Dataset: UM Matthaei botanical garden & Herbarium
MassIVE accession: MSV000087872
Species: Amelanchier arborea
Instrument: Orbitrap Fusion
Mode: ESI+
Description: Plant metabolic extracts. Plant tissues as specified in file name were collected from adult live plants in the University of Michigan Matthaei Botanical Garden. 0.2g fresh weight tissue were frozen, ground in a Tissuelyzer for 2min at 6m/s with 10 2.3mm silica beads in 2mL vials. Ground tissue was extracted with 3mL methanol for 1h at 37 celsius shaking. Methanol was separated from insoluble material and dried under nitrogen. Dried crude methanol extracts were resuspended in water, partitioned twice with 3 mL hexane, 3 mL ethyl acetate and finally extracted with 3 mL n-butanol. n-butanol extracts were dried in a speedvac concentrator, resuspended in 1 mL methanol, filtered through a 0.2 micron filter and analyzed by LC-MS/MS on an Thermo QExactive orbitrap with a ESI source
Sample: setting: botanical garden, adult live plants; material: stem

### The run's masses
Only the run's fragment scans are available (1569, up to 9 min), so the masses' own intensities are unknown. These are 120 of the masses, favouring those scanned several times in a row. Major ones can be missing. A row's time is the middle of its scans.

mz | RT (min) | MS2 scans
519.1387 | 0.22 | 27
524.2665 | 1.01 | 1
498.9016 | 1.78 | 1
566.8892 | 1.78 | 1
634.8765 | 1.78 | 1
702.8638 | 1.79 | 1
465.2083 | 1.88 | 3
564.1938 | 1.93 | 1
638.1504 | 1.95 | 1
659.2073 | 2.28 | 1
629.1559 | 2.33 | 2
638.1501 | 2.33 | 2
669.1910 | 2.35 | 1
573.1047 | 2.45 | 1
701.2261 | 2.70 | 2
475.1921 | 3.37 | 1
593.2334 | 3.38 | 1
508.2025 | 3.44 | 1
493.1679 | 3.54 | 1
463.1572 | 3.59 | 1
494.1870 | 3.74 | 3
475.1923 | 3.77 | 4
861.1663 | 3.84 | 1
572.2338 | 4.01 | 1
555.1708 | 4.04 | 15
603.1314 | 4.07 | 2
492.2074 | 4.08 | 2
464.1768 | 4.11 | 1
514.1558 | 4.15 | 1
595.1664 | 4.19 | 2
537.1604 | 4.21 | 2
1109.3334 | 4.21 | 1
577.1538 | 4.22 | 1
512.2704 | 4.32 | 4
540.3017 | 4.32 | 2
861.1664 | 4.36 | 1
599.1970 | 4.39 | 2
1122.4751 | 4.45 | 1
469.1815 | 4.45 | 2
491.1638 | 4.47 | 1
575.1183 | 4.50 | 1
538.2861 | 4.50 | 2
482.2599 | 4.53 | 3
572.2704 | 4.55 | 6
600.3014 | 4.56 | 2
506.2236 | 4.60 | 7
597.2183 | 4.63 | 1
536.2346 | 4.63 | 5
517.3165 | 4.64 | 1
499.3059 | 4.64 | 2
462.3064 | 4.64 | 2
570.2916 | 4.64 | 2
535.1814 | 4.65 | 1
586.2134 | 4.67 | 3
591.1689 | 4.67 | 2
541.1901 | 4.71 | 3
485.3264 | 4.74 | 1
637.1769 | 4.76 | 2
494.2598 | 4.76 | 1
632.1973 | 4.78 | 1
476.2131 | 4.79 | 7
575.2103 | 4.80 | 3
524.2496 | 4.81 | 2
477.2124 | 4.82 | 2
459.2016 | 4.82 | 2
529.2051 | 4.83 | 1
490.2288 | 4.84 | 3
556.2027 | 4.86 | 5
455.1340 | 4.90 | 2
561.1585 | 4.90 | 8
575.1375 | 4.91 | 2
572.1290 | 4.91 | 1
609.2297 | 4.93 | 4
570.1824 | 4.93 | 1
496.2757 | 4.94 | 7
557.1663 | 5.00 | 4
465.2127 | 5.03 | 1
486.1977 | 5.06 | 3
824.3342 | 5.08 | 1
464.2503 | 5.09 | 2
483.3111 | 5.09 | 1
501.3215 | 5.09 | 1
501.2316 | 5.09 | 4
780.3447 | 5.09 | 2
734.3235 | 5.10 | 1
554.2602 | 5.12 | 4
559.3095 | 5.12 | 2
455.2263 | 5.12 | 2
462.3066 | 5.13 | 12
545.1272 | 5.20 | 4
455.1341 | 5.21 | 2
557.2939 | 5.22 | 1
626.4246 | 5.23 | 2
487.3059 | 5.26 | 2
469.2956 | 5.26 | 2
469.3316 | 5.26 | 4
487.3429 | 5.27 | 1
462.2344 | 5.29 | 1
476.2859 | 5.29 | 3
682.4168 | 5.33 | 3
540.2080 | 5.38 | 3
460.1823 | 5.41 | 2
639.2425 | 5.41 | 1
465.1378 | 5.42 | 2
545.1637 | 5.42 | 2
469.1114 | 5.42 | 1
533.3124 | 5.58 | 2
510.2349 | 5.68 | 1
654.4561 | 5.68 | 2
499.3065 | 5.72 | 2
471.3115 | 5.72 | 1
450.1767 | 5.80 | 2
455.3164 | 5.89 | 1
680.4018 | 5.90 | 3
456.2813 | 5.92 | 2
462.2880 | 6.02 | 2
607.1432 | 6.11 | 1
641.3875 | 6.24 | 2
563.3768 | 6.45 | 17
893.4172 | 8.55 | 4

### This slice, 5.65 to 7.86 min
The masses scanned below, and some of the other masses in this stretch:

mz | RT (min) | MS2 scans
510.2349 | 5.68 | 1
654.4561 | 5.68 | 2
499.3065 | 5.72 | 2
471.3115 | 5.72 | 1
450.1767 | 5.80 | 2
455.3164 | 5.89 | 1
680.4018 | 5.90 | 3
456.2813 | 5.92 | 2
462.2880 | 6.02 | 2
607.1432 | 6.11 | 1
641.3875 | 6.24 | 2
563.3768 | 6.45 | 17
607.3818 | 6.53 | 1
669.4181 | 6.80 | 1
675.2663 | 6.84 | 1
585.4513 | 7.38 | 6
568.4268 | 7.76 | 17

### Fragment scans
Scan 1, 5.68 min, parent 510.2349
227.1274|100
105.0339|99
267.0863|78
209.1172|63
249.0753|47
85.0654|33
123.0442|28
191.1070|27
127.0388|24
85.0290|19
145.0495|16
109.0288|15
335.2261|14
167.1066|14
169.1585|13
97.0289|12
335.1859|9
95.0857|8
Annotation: C25H36NO10+; most likely C25H32O10 as [M+NH4]+. No structure assigned. This scan alone may not settle the call.
Peaks: m/z 335.2261 C23H29NO+•; m/z 335.1859 C19H27O5+ loss of C6H9NO5; m/z 267.0863 C13H15O6+; m/z 249.0753 C13H13O5+; m/z 227.1274 C12H19O4+; m/z 209.1172 C12H17O3+; m/z 191.1070 C12H15O2+; m/z 169.1585 C11H21O+; m/z 167.1066 C10H15O2+; m/z 145.0495 C6H9O4+; m/z 127.0388 C6H7O3+; m/z 123.0442 C7H7O2+; m/z 109.0288 C6H5O2+; m/z 105.0339 C7H5O+; m/z 97.0289 C5H5O2+; m/z 95.0857 C7H11+; m/z 85.0654 C5H9O+; m/z 85.0290 C4H5O2+

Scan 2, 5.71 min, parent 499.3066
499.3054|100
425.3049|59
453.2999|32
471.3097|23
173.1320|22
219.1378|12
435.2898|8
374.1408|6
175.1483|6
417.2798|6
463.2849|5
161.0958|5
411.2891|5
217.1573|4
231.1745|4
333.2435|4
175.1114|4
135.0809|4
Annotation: Tentative composition C30H43O6+.
Peaks: m/z 499.3054 C30H43O6+ (precursor); m/z 471.3097 C29H43O5+ loss of CO; m/z 463.2849 C30H39O4+ loss of 2 H2O; m/z 453.2999 C29H41O4+ loss of CH2O2; m/z 435.2898 C29H39O3+ loss of CH2O2 + H2O; m/z 425.3049 C28H41O3+ loss of C2H2O3; m/z 417.2798 C29H37O2+; m/z 411.2891 C27H39O3+ loss of C3H4O3; m/z 333.2435 C21H33O3+ loss of C9H10O3; m/z 231.1745 C16H23O+; m/z 219.1378 C14H19O2+; m/z 175.1483 C13H19+; m/z 175.1114 C12H15O+; m/z 173.1320 C13H17+; m/z 161.0958 C11H13O+; m/z 135.0809 C9H11O+

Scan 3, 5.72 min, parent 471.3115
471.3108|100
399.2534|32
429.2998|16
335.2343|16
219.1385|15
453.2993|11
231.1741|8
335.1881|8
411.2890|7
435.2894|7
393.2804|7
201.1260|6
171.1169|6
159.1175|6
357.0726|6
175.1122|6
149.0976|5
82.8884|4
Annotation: Tentative composition C29H43O5+.
Peaks: m/z 471.3108 C29H43O5+ (precursor); m/z 453.2993 C29H41O4+ loss of H2O; m/z 435.2894 C29H39O3+ loss of 2 H2O; m/z 429.2998 C27H41O4+ loss of C2H2O; m/z 411.2890 C27H39O3+ loss of C2H4O2; m/z 399.2534 C25H35O4+ loss of C4H8O; m/z 393.2804 C27H37O2+ loss of C2H6O3; m/z 231.1741 C16H23O+; m/z 219.1385 C14H19O2+; m/z 175.1122 C12H15O+; m/z 171.1169 C13H15+; m/z 159.1175 C12H15+
Structure candidates, most likely first: antcin K, C=C(CCC(C)C1CCC2C3=C(C(=O)CC21C)C1(C)CCC(O)C(C)(O)C1CC3O)C(C)C(=O)O as [M+H-H2O]+: 0.17; COC(=O)C1CCC2(C)C(=O)C(C3CCC(C(C)C=CCC(C)C)C3(C)CC=O)=CC3OC32C1 as [M+H]+: 0.04; not listed: 0.79

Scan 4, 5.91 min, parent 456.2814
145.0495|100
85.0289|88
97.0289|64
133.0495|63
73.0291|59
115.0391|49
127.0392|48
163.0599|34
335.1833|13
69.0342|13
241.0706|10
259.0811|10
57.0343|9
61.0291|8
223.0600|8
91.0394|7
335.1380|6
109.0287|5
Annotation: Tentatively CCCCCCCCOC1OC(COC2OC(C)C(O)C(O)C2O)C(O)C(O)C1O or a related isomer (C20H38O10, [M+NH4]+). Class: Fatty Acyls.
Peaks: m/z 241.0706 C11H13O6+; m/z 223.0600 C11H11O5+; m/z 163.0599 C6H11O5+; m/z 145.0495 C6H9O4+; m/z 133.0495 C5H9O4+; m/z 127.0392 C6H7O3+; m/z 115.0391 C5H7O3+; m/z 109.0287 C6H5O2+; m/z 97.0289 C5H5O2+; m/z 91.0394 C3H7O3+; m/z 85.0289 C4H5O2+; m/z 73.0291 C3H5O2+; m/z 69.0342 C4H5O+; m/z 61.0291 C2H5O2+; m/z 57.0343 C3H5O+

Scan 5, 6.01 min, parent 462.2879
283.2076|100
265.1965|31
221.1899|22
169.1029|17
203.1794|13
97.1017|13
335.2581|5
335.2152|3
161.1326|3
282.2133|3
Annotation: Tentative composition C26H40NO6+. This scan alone may not settle the call.

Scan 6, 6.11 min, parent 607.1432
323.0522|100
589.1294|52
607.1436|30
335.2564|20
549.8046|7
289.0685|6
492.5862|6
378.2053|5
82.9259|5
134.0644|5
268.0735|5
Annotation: Tentative composition C29H28NaO13+.
Peaks: m/z 607.1436 C29H28NaO13+ (precursor); m/z 589.1294 C29H26NaO12+ loss of H2O; m/z 323.0522 C16H12NaO6+; m/z 289.0685 C13H14NaO6+

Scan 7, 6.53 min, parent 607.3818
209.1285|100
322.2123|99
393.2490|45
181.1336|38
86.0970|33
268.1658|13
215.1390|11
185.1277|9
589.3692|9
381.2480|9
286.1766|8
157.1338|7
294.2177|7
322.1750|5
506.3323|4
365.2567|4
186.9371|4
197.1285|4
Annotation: Tentative composition C30H51N6O7+.
Peaks: m/z 589.3692 C30H49N6O6+ loss of H2O; m/z 506.3323 C26H44N5O5+ loss of C4H7NO2; m/z 393.2490 C20H33N4O4+; m/z 322.2123 C17H28N3O3+; m/z 294.2177 C16H28N3O2+; m/z 286.1766 C13H24N3O4+; m/z 268.1658 C13H22N3O3+; m/z 215.1390 C10H19N2O3+; m/z 209.1285 C11H17N2O2+; m/z 185.1277 C9H17N2O2+; m/z 181.1336 C10H17N2O+; m/z 157.1338 C8H17N2O+; m/z 86.0970 C5H12N+
Structure candidates for C30H50N6O7 [M+H]+, most likely first: fusahexin, CC(C)CC1NC(=O)C(C)NC(=O)C(CC(C)C)NC(=O)C(CC(C)C)NC(=O)C2CCC3OC(C)C(NC1=O)C(=O)N32: 0.10; CCC(C)C1NC(=O)C2CC=CN2C(=O)C(C(C)O)NC(=O)C(CC(C)C)NC(=O)C(C)NC(=O)C(CC(C)C)NC1=O (in silico): 0.07; not listed: 0.83

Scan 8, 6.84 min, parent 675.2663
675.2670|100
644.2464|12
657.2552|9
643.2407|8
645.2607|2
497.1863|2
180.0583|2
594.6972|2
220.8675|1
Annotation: Mass differences fit H2O to 657.2552, CH4O to 643.2407. Formula: undetermined. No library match.

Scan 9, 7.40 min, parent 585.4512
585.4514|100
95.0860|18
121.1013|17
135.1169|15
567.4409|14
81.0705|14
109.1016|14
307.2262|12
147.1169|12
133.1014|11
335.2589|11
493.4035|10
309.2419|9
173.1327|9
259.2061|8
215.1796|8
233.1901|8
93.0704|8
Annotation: Tentative composition C37H61O5+.
Peaks: m/z 585.4514 C37H61O5+ (precursor); m/z 567.4409 C37H59O4+ loss of H2O; m/z 493.4035 C34H53O2+ loss of C3H8O3; m/z 335.2589 C21H35O3+; m/z 309.2419 C19H33O3+; m/z 307.2262 C19H31O3+; m/z 259.2061 C18H27O+; m/z 233.1901 C16H25O+; m/z 215.1796 C16H23+; m/z 173.1327 C13H17+; m/z 147.1169 C11H15+; m/z 135.1169 C10H15+; m/z 133.1014 C10H13+; m/z 121.1013 C9H13+; m/z 109.1016 C8H13+; m/z 95.0860 C7H11+; m/z 93.0704 C7H9+; m/z 81.0705 C6H9+

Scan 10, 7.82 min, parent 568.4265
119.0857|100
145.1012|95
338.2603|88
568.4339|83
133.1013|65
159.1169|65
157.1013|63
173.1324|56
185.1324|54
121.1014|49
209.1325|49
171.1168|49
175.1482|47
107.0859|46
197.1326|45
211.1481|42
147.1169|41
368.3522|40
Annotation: Low-mass fragments fit 173.1324 C13H17+, 171.1168 C13H15+, 159.1169 C12H15+, 157.1013 C12H13+, 147.1169 C11H15+, 145.1012 C11H13+, 133.1013 C10H13+, 121.1014 C9H13+, 119.0857 C9H11+, 107.0859 C8H11+. Tentative formulas, best first: C38H54N3O+ 0.16. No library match.

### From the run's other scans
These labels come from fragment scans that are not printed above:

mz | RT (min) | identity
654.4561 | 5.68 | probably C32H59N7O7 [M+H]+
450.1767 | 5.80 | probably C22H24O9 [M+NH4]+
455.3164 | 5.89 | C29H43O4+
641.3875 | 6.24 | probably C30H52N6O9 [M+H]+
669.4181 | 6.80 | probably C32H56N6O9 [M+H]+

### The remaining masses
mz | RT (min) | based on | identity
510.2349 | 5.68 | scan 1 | probably C25H32O10 [M+NH4]+
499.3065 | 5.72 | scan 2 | tentatively C30H43O6+
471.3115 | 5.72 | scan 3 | tentatively C29H43O5+
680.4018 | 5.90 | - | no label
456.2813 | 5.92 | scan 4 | tentatively CCCCCCCCOC1OC(COC2OC(C)C(O)C(O)C2O)C(O)C(O)C1O or an isomer, C20H38O10 [M+NH4]+
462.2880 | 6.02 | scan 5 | tentatively C26H40NO6+
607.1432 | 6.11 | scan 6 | tentatively C29H28NaO13+
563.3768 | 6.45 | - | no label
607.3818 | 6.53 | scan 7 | tentatively C30H51N6O7+
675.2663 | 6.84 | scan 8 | no label
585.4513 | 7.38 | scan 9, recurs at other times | tentatively C37H61O5+ (perhaps background, or a peak's tail)
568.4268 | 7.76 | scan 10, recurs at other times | no label (perhaps background, or a peak's tail)